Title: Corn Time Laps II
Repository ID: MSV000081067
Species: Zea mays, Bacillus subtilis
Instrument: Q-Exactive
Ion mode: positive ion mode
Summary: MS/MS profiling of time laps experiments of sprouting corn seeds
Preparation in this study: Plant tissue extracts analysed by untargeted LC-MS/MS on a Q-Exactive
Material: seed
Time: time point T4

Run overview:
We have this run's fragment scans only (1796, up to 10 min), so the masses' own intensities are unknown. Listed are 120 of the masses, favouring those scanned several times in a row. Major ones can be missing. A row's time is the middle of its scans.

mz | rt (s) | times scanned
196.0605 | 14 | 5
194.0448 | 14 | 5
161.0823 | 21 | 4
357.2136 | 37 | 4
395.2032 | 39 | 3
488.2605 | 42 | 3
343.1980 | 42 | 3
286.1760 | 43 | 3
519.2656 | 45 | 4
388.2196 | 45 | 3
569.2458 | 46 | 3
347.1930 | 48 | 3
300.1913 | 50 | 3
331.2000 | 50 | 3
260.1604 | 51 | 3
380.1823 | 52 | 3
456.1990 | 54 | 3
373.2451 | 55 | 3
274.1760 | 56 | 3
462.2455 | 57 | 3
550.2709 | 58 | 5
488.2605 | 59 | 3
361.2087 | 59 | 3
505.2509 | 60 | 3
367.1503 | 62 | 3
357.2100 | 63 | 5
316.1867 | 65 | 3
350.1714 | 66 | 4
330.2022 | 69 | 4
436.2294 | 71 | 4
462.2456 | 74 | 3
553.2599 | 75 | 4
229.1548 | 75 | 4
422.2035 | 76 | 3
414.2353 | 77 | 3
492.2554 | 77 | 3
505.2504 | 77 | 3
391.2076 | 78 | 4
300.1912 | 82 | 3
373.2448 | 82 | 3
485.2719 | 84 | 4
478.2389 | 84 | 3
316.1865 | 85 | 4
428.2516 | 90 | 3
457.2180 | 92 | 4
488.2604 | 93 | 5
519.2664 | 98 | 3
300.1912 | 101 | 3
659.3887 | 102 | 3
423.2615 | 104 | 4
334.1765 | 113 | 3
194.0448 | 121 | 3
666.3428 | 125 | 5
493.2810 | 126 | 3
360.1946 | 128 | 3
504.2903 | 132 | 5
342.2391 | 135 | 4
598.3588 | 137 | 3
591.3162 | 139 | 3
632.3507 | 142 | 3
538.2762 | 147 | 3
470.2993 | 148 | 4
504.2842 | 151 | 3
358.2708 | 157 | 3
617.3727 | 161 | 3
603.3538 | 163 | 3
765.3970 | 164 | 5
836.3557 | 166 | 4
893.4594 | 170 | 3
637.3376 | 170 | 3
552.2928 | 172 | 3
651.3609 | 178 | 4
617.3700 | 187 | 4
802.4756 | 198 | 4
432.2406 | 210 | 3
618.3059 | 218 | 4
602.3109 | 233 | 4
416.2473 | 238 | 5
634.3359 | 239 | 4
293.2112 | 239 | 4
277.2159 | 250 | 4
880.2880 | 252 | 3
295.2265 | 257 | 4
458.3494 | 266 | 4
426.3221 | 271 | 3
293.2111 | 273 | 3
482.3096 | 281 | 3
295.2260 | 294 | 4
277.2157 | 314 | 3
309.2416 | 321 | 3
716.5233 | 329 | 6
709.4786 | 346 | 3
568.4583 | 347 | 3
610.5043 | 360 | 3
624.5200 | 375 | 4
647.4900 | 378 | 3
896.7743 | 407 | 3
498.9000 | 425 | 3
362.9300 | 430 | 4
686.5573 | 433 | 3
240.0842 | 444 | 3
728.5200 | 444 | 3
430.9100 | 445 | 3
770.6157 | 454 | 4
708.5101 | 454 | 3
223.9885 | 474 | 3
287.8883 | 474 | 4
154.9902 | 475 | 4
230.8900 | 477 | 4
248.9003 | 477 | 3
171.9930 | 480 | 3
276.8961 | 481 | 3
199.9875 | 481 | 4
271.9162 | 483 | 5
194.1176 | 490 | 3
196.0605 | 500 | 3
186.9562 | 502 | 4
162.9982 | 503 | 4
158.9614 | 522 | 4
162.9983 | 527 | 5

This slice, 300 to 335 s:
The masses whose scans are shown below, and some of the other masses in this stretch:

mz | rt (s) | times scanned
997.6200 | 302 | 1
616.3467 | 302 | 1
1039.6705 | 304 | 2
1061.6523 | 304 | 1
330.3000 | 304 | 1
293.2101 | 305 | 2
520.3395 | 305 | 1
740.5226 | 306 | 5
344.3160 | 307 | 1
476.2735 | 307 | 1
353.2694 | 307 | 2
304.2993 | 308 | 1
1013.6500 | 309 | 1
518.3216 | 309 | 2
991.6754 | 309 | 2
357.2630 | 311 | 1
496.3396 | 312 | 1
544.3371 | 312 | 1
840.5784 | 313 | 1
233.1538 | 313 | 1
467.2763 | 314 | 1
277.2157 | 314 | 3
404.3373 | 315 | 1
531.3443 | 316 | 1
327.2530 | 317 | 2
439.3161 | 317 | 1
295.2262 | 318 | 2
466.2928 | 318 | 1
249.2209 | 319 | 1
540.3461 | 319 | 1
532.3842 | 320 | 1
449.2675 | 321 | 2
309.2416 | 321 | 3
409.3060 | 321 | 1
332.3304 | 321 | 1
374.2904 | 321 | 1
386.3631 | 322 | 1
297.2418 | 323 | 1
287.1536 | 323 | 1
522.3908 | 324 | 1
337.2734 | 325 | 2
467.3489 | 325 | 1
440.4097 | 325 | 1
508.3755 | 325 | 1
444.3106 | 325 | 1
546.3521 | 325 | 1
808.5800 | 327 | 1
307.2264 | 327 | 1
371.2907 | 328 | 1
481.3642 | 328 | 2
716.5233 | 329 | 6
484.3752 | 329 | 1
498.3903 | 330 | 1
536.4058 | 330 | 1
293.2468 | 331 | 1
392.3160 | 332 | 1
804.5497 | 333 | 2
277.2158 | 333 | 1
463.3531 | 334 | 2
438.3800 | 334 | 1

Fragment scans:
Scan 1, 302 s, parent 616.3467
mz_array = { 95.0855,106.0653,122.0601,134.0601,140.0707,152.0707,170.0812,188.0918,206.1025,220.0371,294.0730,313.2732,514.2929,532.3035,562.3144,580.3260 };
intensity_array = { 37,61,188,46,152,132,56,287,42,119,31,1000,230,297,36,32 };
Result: Likely formula C27H54NO12P ([M+H]+, ion C27H55NO12P+). Likely class: Glycerophospholipids.
Annotated peaks:
- 106.0653: C7H8N+
- 122.0601: C7H8NO+
- 134.0601: C8H8NO+
- 140.0707: C7H10NO2+
- 152.0707: C8H10NO2+
- 170.0812: C8H12NO3+
- 188.0918: C8H14NO4+
- 206.1025: C8H16NO5+
- 220.0371: C7H11NO5P+
- 313.2732: C19H37O3+
- 514.2929: C26H45NO7P+
- 532.3035: C26H47NO8P+
Chance of each structure for C27H54NO12P [M+H]+:
- CCCCCCCCCCCCCCCC(=O)OCC(O)COP(=O)(O)OCCNCC1(O)OCC(O)C(O)C1O 24%
- CCCCCCCCCCCCCCCC(=O)OC(CO)COP(=O)(O)OCCNCC1(O)OCC(O)C(O)C1O 9%
- something else 67%

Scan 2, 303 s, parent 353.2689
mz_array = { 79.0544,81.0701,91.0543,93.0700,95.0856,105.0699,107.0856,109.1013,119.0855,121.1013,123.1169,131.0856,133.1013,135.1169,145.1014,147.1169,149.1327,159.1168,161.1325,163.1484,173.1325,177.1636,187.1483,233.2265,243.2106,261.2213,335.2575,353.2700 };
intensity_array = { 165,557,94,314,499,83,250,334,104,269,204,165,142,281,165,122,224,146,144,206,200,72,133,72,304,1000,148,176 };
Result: Ion formula C21H37O4+; adduct and structure open.
Annotated peaks:
- 79.0544: C6H7+
- 81.0701: C6H9+
- 91.0543: C7H7+
- 93.0700: C7H9+
- 95.0856: C7H11+
- 105.0699: C8H9+
- 107.0856: C8H11+
- 109.1013: C8H13+
- 119.0855: C9H11+
- 121.1013: C9H13+
- 123.1169: C9H15+
- 131.0856: C10H11+
- 133.1013: C10H13+
- 135.1169: C10H15+
- 145.1014: C11H13+
- 147.1169: C11H15+
- 149.1327: C11H17+
- 159.1168: C12H15+
- 161.1325: C12H17+
- 163.1484: C12H19+
- 173.1325: C13H17+
- 177.1636: C13H21+
- 187.1483: C14H19+
- 233.2265: C17H29+
- 243.2106: C18H27+
- 261.2213: C18H29O+ (C3H8O3 lost)
- 335.2575: C21H35O3+ (H2O lost)
- 353.2700: precursor

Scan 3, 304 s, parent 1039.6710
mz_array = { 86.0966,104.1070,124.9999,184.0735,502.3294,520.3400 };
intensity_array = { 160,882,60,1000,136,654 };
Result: Ion formula probably C52H101N2O14P2+. Likely class: Glycerophospholipids.
Annotated peaks:
- 86.0966: C5H12N+
- 104.1070: C5H14NO+
- 124.9999: C2H6O4P+
- 184.0735: C5H15NO4P+

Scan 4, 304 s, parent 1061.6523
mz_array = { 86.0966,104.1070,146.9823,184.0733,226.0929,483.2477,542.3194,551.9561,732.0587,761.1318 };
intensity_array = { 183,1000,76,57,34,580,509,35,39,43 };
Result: Ion formula C52H100N2NaO14P2+; adduct and structure open.
Annotated peaks:
- 86.0966: C5H12N+
- 104.1070: C5H14NO+
- 146.9823: C2H5NaO4P+

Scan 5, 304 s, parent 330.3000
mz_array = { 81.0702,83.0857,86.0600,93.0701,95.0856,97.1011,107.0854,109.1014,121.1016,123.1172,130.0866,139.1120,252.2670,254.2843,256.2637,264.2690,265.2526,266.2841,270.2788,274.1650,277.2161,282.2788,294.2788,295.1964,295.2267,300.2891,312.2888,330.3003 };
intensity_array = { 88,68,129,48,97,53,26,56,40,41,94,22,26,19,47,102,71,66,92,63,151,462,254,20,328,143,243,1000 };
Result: Ion formula C19H40NO3+; adduct and structure open.
Annotated peaks:
- 81.0702: C6H9+
- 83.0857: C6H11+
- 86.0600: C4H8NO+
- 93.0701: C7H9+
- 95.0856: C7H11+
- 97.1011: C7H13+
- 107.0854: C8H11+
- 109.1014: C8H13+
- 121.1016: C9H13+
- 123.1172: C9H15+
- 130.0866: C6H12NO2+
- 139.1120: C9H15O+
- 254.2843: C17H36N+ (C2H4O3 lost)
- 256.2637: C16H34NO+ (C3H6O2 lost)
- 264.2690: C18H34N+
- 265.2526: C18H33O+
- 266.2841: C18H36N+ (CH2O2 + H2O lost)
- 270.2788: C17H36NO+ (C2H4O2 lost)
- 282.2788: C18H36NO+ (CH4O2 lost)
- 294.2788: C19H36NO+ (2 H2O lost)
- 300.2891: C18H38NO2+ (CH2O lost)
- 312.2888: C19H38NO2+ (H2O lost)
- 330.3003: precursor

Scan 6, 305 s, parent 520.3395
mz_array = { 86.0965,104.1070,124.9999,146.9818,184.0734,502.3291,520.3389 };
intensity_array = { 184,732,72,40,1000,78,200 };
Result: Ion formula C26H51NO7P+; adduct and structure open.
Annotated peaks:
- 86.0965: C5H12N+
- 104.1070: C5H14NO+
- 124.9999: C2H6O4P+
- 184.0734: C5H15NO4P+
- 502.3291: C26H49NO6P+ (H2O lost)
- 520.3389: precursor

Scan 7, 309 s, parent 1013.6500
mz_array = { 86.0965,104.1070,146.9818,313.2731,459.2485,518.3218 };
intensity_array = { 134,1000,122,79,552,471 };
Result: Ion formula C48H100N2NaO14P2+; adduct and structure open.
Annotated peaks:
- 86.0965: C5H12N+
- 104.1070: C5H14NO+
- 146.9818: C2H5NaO4P+

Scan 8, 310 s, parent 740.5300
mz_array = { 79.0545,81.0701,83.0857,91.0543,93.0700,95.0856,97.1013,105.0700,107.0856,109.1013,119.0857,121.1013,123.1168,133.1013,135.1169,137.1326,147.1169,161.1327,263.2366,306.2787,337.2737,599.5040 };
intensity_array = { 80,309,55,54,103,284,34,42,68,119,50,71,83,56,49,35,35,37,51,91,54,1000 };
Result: Ranked ion formulas (unconfirmed): C41H74NO10+ 0.70. Assuming C41H74NO10+: assigned product ions: 599.5040 C39H67O4+, 337.2737 C21H37O3+, 306.2787 C20H36NO+, 263.2366 C18H31O+, 135.1169 C10H15+, 133.1013 C10H13+, 123.1168 C9H15+, 121.1013 C9H13+, 119.0857 C9H11+, 109.1013 C8H13+, 107.0856 C8H11+, 105.0700 C8H9+, 95.0856 C7H11+, 93.0700 C7H9+, 91.0543 C7H7+, 83.0857 C6H11+, 81.0701 C6H9+, 79.0545 C6H7+. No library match.

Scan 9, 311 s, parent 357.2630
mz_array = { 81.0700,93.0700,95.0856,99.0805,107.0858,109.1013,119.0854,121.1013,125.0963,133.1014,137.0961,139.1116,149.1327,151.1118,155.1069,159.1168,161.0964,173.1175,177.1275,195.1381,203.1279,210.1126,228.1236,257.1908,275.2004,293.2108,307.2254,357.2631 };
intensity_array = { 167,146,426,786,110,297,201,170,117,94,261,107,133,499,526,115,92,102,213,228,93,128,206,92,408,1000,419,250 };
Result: Likely formula C20H36O5 ([M+H]+, ion C20H37O5+).
Annotated peaks:
- 81.0700: C6H9+
- 93.0700: C7H9+
- 95.0856: C7H11+
- 99.0805: C6H11O+
- 107.0858: C8H11+
- 109.1013: C8H13+
- 119.0854: C9H11+
- 121.1013: C9H13+
- 125.0963: C8H13O+
- 133.1014: C10H13+
- 137.0961: C9H13O+
- 139.1116: C9H15O+
- 149.1327: C11H17+
- 151.1118: C10H15O+
- 155.1069: C9H15O2+
- 159.1168: C12H15+
- 161.0964: C11H13O+
- 173.1175: C9H17O3+
- 177.1275: C12H17O+
- 195.1381: C12H19O2+
- 203.1279: C10H19O4+
- 257.1908: C18H25O+
- 275.2004: C18H27O2+
- 293.2108: C18H29O3+
- 307.2254: C19H31O3+
- 357.2631: precursor

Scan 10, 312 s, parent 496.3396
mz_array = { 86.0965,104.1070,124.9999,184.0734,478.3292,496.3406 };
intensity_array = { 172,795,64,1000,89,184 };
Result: Fragments are those of a lysophosphatidylcholine. Mass fits LPC 16:0, C24H50NO7P, as [M+H]+. The spectrum gives chain length, not branching or attachment site.
Annotated peaks:
- 86.0965: C5H12N+
- 104.1070: C5H14NO+
- 124.9999: C2H6O4P+
- 184.0734: C5H15NO4P+
- 478.3292: C24H49NO6P+ (H2O lost)
- 496.3406: precursor

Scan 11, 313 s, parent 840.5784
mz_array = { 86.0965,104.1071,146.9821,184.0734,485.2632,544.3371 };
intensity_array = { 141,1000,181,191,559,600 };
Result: By mass alone: 104.1071 C5H14NO+, 86.0965 C5H12N+. Often a marker: 104.1071 (choline); isomers are possible. No confident formula. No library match.

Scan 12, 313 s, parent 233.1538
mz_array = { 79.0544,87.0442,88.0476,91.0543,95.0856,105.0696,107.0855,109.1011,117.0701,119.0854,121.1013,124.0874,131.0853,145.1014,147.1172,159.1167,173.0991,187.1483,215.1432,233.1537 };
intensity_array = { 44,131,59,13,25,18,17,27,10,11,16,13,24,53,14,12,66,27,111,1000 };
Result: Ion formula C15H21O2+; adduct and structure open.
Annotated peaks:
- 79.0544: C6H7+
- 87.0442: C4H7O2+
- 91.0543: C7H7+
- 95.0856: C7H11+
- 105.0696: C8H9+
- 107.0855: C8H11+
- 109.1011: C8H13+
- 117.0701: C9H9+
- 119.0854: C9H11+
- 121.1013: C9H13+
- 131.0853: C10H11+
- 145.1014: C11H13+ (C4H8O2 lost)
- 147.1172: C11H15+ (C4H6O2 lost)
- 159.1167: C12H15+ (C3H6O2 lost)
- 187.1483: C14H19+ (CH2O2 lost)
- 215.1432: C15H19O+ (H2O lost)
- 233.1537: precursor
Chance of each structure for C15H20O2 [M+H]+:
- CC1CC2CC1C1C3CC(C4COC(=O)C43)C21 8%
- O=C(O)C12CC3C4CC5CC3C(C1)C(C5)C4C2 7%
- CC1CC2CC1C1C3CC(C4C(=O)OCC34)C21 6%
- C=C1C(=O)OC2CC3(C)CCCC(=C)C3CC12 6%
- something else 73%

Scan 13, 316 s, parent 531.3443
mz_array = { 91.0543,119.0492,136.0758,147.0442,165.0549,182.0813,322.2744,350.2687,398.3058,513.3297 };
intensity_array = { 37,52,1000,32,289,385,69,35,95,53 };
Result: Likely formula C30H46N2O6 ([M+H]+, ion C30H47N2O6+).
Annotated peaks:
- 119.0492: C8H7O+
- 136.0758: C8H10NO+
- 165.0549: C9H9O3+
- 182.0813: C9H12NO3+
- 322.2744: C20H36NO2+
- 398.3058: C26H40NO2+
- 513.3297: C30H45N2O5+ (H2O lost)
Chance of each structure for C30H46N2O6 [M+H]+:
- CCCCCC=CCC=CCCCCCCCC(=O)NC(CO)C(=O)NC(Cc1ccc(O)cc1)C(=O)O (in silico) 13%
- CCCCCC=CCC=CCCCCCCCC(=O)NC(Cc1ccc(O)cc1)C(=O)NC(CO)C(=O)O (in silico) 10%
- something else 77%

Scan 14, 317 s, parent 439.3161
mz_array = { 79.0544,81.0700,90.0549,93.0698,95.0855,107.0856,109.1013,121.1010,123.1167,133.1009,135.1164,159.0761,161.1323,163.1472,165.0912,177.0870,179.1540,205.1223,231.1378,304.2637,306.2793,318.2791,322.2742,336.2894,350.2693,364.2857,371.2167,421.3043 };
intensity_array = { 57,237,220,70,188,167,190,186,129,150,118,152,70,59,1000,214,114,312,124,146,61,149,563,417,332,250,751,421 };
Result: Likely formula C24H42N2O5 ([M+H]+, ion C24H43N2O5+). Likely class: Carboxylic acids and derivatives.
Annotated peaks:
- 79.0544: C6H7+
- 81.0700: C6H9+
- 90.0549: C3H8NO2+
- 93.0698: C7H9+
- 95.0855: C7H11+
- 107.0856: C8H11+
- 109.1013: C8H13+
- 121.1010: C9H13+
- 123.1167: C9H15+
- 133.1009: C10H13+
- 135.1164: C10H15+
- 159.0761: C6H11N2O3+
- 161.1323: C12H17+
- 163.1472: C12H19+
- 165.0912: C10H13O2+
- 177.0870: C6H13N2O4+
- 179.1540: C11H19N2+
- 205.1223: C13H17O2+
- 231.1378: C15H19O2+
- 304.2637: C20H34NO+
- 306.2793: C20H36NO+
- 318.2791: C21H36NO+
- 322.2742: C20H36NO2+
- 336.2894: C21H38NO2+
- 350.2693: C21H36NO3+ (C3H7NO2 lost)
- 364.2857: C22H38NO3+ (C2H5NO2 lost)
- 421.3043: C24H41N2O4+ (H2O lost)

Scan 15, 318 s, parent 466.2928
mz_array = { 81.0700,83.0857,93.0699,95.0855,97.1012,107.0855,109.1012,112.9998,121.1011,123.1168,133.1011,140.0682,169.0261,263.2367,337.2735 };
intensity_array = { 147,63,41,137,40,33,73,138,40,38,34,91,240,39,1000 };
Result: [M+NH4]+ of C22H41O7P; a weak lead is CCCCCC=CCC=CCCCCCCCC(=O)OCC(O)COP(=O)(O)OC or something close to it.
Annotated peaks:
- 81.0700: C6H9+
- 83.0857: C6H11+
- 93.0699: C7H9+
- 95.0855: C7H11+
- 97.1012: C7H13+
- 109.1012: C8H13+
- 112.9998: CH6O4P+
- 169.0261: C4H10O5P+
- 337.2735: C21H37O3+

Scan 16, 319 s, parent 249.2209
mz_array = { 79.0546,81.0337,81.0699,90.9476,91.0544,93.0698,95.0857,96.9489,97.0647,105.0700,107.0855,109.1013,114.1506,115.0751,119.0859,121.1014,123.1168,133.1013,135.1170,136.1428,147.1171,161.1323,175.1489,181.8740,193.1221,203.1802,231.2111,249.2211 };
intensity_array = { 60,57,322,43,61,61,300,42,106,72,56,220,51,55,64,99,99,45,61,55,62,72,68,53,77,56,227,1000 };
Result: Ion formula C17H29O+; adduct and structure open.
Annotated peaks:
- 79.0546: C6H7+
- 81.0337: C5H5O+
- 81.0699: C6H9+
- 91.0544: C7H7+
- 93.0698: C7H9+
- 95.0857: C7H11+
- 97.0647: C6H9O+
- 105.0700: C8H9+
- 107.0855: C8H11+
- 109.1013: C8H13+
- 119.0859: C9H11+
- 121.1014: C9H13+
- 123.1168: C9H15+
- 133.1013: C10H13+
- 135.1170: C10H15+
- 147.1171: C11H15+
- 161.1323: C12H17+ (C5H12O lost)
- 175.1489: C13H19+ (C4H10O lost)
- 203.1802: C15H23+ (C2H6O lost)
- 231.2111: C17H27+ (H2O lost)
- 249.2211: precursor

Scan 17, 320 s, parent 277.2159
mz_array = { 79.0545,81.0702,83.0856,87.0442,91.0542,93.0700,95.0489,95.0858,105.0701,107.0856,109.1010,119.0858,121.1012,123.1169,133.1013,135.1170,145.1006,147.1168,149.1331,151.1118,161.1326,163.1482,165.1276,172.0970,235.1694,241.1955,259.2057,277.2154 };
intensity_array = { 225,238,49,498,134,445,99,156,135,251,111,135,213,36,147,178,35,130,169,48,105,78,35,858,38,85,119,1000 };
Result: Ion formula C18H29O2+; adduct and structure open.
Annotated peaks:
- 79.0545: C6H7+
- 81.0702: C6H9+
- 83.0856: C6H11+
- 87.0442: C4H7O2+
- 91.0542: C7H7+
- 93.0700: C7H9+
- 95.0489: C6H7O+
- 95.0858: C7H11+
- 105.0701: C8H9+
- 107.0856: C8H11+
- 109.1010: C8H13+
- 119.0858: C9H11+
- 121.1012: C9H13+
- 123.1169: C9H15+
- 133.1013: C10H13+
- 135.1170: C10H15+
- 145.1006: C11H13+
- 147.1168: C11H15+
- 149.1331: C11H17+
- 151.1118: C10H15O+
- 161.1326: C12H17+
- 163.1482: C12H19+
- 165.1276: C11H17O+
- 235.1694: C15H23O2+ (C3H6 lost)
- 241.1955: C18H25+ (2 H2O lost)
- 259.2057: C18H27O+ (H2O lost)
- 277.2154: precursor

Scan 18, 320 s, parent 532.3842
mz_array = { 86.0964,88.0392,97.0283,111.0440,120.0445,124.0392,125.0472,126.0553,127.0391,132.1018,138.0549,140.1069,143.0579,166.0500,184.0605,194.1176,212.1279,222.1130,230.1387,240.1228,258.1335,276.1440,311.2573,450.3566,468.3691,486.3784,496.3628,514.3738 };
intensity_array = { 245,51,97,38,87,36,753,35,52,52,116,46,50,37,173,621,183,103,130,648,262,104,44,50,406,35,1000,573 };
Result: Likely formula C28H53NO8 ([M+H]+, ion C28H54NO8+).
Annotated peaks:
- 86.0964: C5H12N+
- 88.0392: C3H6NO2+
- 97.0283: C5H5O2+
- 120.0445: C7H6NO+
- 125.0472: C6H7NO2+•
- 127.0391: C6H7O3+
- 132.1018: C6H14NO2+
- 138.0549: C7H8NO2+
- 140.1069: C8H14NO+
- 184.0605: C8H10NO4+
- 194.1176: C11H16NO2+
- 212.1279: C11H18NO3+
- 222.1130: C12H16NO3+
- 230.1387: C11H20NO4+
- 240.1228: C12H18NO4+
- 258.1335: C12H20NO5+
- 276.1440: C12H22NO6+
- 311.2573: C19H35O3+
- 450.3566: C27H48NO4+
- 468.3691: C27H50NO5+ (CH2O2 + H2O lost)
- 496.3628: C28H50NO6+ (2 H2O lost)
- 514.3738: C28H52NO7+ (H2O lost)

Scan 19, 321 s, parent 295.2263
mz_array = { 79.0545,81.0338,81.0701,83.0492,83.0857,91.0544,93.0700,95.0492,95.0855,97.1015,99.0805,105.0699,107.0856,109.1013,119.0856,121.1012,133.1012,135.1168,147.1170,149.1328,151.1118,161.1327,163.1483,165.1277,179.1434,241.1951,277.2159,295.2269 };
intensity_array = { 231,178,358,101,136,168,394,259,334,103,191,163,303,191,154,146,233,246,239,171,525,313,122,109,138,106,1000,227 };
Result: Ion formula C18H31O3+; adduct and structure open.
Annotated peaks:
- 79.0545: C6H7+
- 81.0338: C5H5O+
- 81.0701: C6H9+
- 83.0492: C5H7O+
- 83.0857: C6H11+
- 91.0544: C7H7+
- 93.0700: C7H9+
- 95.0492: C6H7O+
- 95.0855: C7H11+
- 97.1015: C7H13+
- 99.0805: C6H11O+
- 105.0699: C8H9+
- 107.0856: C8H11+
- 109.1013: C8H13+
- 119.0856: C9H11+
- 121.1012: C9H13+
- 133.1012: C10H13+
- 135.1168: C10H15+
- 147.1170: C11H15+
- 149.1328: C11H17+
- 151.1118: C10H15O+
- 161.1327: C12H17+
- 163.1483: C12H19+
- 165.1277: C11H17O+
- 179.1434: C12H19O+
- 241.1951: C18H25+ (3 H2O lost)
- 277.2159: C18H29O2+ (H2O lost)
- 295.2269: precursor

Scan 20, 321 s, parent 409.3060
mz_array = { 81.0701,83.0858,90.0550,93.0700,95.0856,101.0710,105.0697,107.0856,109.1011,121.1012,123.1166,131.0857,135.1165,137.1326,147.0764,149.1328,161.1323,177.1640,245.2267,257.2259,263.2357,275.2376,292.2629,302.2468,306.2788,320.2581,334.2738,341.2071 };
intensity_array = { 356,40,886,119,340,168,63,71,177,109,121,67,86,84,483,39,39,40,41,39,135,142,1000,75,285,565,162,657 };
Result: Likely formula C23H40N2O4 ([M+H]+, ion C23H41N2O4+).
Annotated peaks:
- 81.0701: C6H9+
- 83.0858: C6H11+
- 90.0550: C3H8NO2+
- 93.0700: C7H9+
- 95.0856: C7H11+
- 101.0710: C4H9N2O+
- 105.0697: C8H9+
- 107.0856: C8H11+
- 109.1011: C8H13+
- 121.1012: C9H13+
- 123.1166: C9H15+
- 131.0857: C10H11+
- 135.1165: C10H15+
- 137.1326: C10H17+
- 147.0764: C5H11N2O3+
- 245.2267: C18H29+
- 263.2357: C18H31O+
- 275.2376: C19H31O+
- 292.2629: C19H34NO+
- 302.2468: C20H32NO+
- 306.2788: C20H36NO+
- 320.2581: C20H34NO2+ (C3H7NO2 lost)
- 334.2738: C21H36NO2+ (C2H5NO2 lost)

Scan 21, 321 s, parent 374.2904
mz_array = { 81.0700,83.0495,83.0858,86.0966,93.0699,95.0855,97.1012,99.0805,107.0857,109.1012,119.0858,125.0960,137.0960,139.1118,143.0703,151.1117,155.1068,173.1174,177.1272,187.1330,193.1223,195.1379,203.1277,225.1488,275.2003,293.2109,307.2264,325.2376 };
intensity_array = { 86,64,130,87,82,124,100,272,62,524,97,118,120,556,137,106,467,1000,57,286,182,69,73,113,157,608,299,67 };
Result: Likely formula C20H36O5 ([M+NH4]+, ion C20H40NO5+).
Annotated peaks:
- 81.0700: C6H9+
- 83.0495: C5H7O+
- 83.0858: C6H11+
- 93.0699: C7H9+
- 95.0855: C7H11+
- 97.1012: C7H13+
- 99.0805: C6H11O+
- 107.0857: C8H11+
- 109.1012: C8H13+
- 119.0858: C9H11+
- 125.0960: C8H13O+
- 137.0960: C9H13O+
- 139.1118: C9H15O+
- 143.0703: C7H11O3+
- 151.1117: C10H15O+
- 155.1068: C9H15O2+
- 173.1174: C9H17O3+
- 177.1272: C12H17O+
- 187.1330: C10H19O3+
- 193.1223: C12H17O2+
- 195.1379: C12H19O2+
- 203.1277: C10H19O4+
- 275.2003: C18H27O2+
- 293.2109: C18H29O3+
- 307.2264: C19H31O3+
- 325.2376: C19H33O4+

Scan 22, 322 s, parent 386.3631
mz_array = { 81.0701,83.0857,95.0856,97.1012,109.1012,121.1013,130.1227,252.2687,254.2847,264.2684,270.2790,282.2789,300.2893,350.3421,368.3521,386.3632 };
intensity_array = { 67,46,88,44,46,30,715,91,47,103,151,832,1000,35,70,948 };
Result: Likely formula C23H47NO3 ([M+H]+, ion C23H48NO3+).
Annotated peaks:
- 81.0701: C6H9+
- 83.0857: C6H11+
- 95.0856: C7H11+
- 97.1012: C7H13+
- 109.1012: C8H13+
- 130.1227: C7H16NO+
- 252.2687: C17H34N+
- 254.2847: C17H36N+
- 270.2790: C17H36NO+
- 282.2789: C18H36NO+
- 300.2893: C18H38NO2+ (C5H10O lost)
- 368.3521: C23H46NO2+ (H2O lost)
- 386.3632: precursor

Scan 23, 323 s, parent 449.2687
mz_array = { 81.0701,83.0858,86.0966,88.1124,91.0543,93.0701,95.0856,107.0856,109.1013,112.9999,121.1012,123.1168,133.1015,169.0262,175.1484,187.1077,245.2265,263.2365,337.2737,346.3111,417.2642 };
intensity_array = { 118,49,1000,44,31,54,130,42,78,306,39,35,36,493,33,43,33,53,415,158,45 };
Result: Appears at about the same time as scan 15, and together they fit one molecule, C22H41O7P, as [M+NH4]+ there and [M+H]+ here. Going by this scan only: By mass alone: 109.1013 C8H13+, 95.0856 C7H11+, 93.0701 C7H9+, 86.0966 C5H12N+, 81.0701 C6H9+. Often a marker: 86.0966 (leucine or isoleucine immonium); isomers are possible. No confident formula. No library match.

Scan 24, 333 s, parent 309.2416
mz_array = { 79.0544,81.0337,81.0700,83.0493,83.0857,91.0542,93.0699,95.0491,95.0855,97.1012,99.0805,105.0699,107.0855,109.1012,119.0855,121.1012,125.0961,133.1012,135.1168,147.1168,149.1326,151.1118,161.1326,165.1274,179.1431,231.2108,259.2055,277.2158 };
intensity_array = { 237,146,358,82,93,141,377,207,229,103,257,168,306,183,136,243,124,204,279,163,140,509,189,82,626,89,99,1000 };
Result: Ion formula C19H33O3+; adduct and structure open. Likely class: Fatty Acyls.
Annotated peaks:
- 79.0544: C6H7+
- 81.0337: C5H5O+
- 81.0700: C6H9+
- 83.0493: C5H7O+
- 83.0857: C6H11+
- 91.0542: C7H7+
- 93.0699: C7H9+
- 95.0491: C6H7O+
- 95.0855: C7H11+
- 97.1012: C7H13+
- 99.0805: C6H11O+
- 105.0699: C8H9+
- 107.0855: C8H11+
- 109.1012: C8H13+
- 119.0855: C9H11+
- 121.1012: C9H13+
- 125.0961: C8H13O+
- 133.1012: C10H13+
- 135.1168: C10H15+
- 147.1168: C11H15+
- 149.1326: C11H17+
- 151.1118: C10H15O+
- 161.1326: C12H17+
- 165.1274: C11H17O+
- 179.1431: C12H19O+
- 231.2108: C17H27+ (C2H6O3 lost)
- 259.2055: C18H27O+
- 277.2158: C18H29O2+ (CH4O lost)

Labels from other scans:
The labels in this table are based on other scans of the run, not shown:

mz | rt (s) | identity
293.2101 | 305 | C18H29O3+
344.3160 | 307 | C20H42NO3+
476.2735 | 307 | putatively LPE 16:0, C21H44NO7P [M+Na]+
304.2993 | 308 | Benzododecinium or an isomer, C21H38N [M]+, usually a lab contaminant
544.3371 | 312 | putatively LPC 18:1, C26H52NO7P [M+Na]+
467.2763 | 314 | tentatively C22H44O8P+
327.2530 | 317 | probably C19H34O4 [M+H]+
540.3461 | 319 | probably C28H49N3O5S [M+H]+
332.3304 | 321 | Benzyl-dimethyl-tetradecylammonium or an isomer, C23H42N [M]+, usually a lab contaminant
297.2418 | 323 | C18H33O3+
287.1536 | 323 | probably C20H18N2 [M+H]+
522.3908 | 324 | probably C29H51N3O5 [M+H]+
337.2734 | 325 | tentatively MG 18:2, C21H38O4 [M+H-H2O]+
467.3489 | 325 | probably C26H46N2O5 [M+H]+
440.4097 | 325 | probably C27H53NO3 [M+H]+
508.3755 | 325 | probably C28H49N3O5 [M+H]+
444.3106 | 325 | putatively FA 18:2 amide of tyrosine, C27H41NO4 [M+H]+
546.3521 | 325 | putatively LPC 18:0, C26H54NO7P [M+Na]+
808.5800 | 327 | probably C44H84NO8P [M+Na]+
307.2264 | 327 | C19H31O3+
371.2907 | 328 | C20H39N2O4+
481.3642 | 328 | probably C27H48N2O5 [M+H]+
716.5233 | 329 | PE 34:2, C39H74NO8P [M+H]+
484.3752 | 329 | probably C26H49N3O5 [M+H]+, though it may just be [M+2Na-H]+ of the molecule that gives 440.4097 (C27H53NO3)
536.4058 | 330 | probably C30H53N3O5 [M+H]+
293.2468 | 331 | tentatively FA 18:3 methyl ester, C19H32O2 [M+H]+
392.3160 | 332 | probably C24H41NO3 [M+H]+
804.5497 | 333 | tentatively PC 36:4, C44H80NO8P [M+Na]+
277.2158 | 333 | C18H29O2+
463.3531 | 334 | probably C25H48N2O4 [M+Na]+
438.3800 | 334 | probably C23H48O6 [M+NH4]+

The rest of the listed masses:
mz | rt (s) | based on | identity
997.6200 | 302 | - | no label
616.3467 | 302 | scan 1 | probably C27H54NO12P [M+H]+
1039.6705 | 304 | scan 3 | tentatively C52H101N2O14P2+
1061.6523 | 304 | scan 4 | C52H100N2NaO14P2+
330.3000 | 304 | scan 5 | C19H40NO3+
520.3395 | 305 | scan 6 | C26H51NO7P+
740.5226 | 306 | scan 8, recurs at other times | no label (perhaps background, or a peak's tail)
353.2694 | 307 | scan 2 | C21H37O4+
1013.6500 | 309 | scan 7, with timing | probably [2M+Na]+ of the molecule that gives 496.3396 (LPC 16:0)
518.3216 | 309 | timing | probably [M+Na]+ of the molecule that gives 496.3396 (LPC 16:0)
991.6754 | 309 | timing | probably [2M+H]+ of the molecule that gives 496.3396 (LPC 16:0)
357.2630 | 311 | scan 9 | probably C20H36O5 [M+H]+
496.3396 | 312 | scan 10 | LPC 16:0, C24H50NO7P [M+H]+
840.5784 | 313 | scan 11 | no label
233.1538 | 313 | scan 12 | C15H21O2+
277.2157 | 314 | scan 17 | C18H29O2+
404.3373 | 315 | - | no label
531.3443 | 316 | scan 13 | probably C30H46N2O6 [M+H]+
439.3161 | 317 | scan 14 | probably C24H42N2O5 [M+H]+
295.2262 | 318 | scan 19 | C18H31O3+
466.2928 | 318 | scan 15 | tentatively CCCCCC=CCC=CCCCCCCCC(=O)OCC(O)COP(=O)(O)OC or an isomer, C22H41O7P [M+NH4]+
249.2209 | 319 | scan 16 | C17H29O+
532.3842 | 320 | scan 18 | probably C28H53NO8 [M+H]+
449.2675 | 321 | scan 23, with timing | probably [M+H]+ of the molecule that gives 466.2928 (tentatively CCCCCC=CCC=CCCCCCCCC(=O)OCC(O)COP(=O)(O)OC or an isomer)
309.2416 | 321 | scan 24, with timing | probably [M+H-H2O]+ of the molecule that gives 327.2530 (C19H34O4)
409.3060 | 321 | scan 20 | probably C23H40N2O4 [M+H]+
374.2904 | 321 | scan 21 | probably C20H36O5 [M+NH4]+
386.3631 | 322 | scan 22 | probably C23H47NO3 [M+H]+
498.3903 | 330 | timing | probably [M+NH4]+ of the molecule that gives 481.3642 (C27H48N2O5)

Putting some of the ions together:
- At 312 s, 4 masses probably come from one molecule, LPC 16:0 (C24H50NO7P): 496.3396 [M+H]+, 518.3216 [M+Na]+, 991.6754 [2M+H]+ and 1013.6500 [2M+Na]+.
- At 317 s, 2 masses probably come from one molecule, C19H34O4: 327.2530 [M+H]+ and 309.2416 [M+H-H2O]+.
- At 318 s, 2 masses probably come from one molecule, tentatively CCCCCC=CCC=CCCCCCCCC(=O)OCC(O)COP(=O)(O)OC or an isomer (C22H41O7P): 466.2928 [M+NH4]+ and 449.2675 [M+H]+.
- At 328 s, 2 masses probably come from one molecule, C27H48N2O5: 481.3642 [M+H]+ and 498.3903 [M+NH4]+.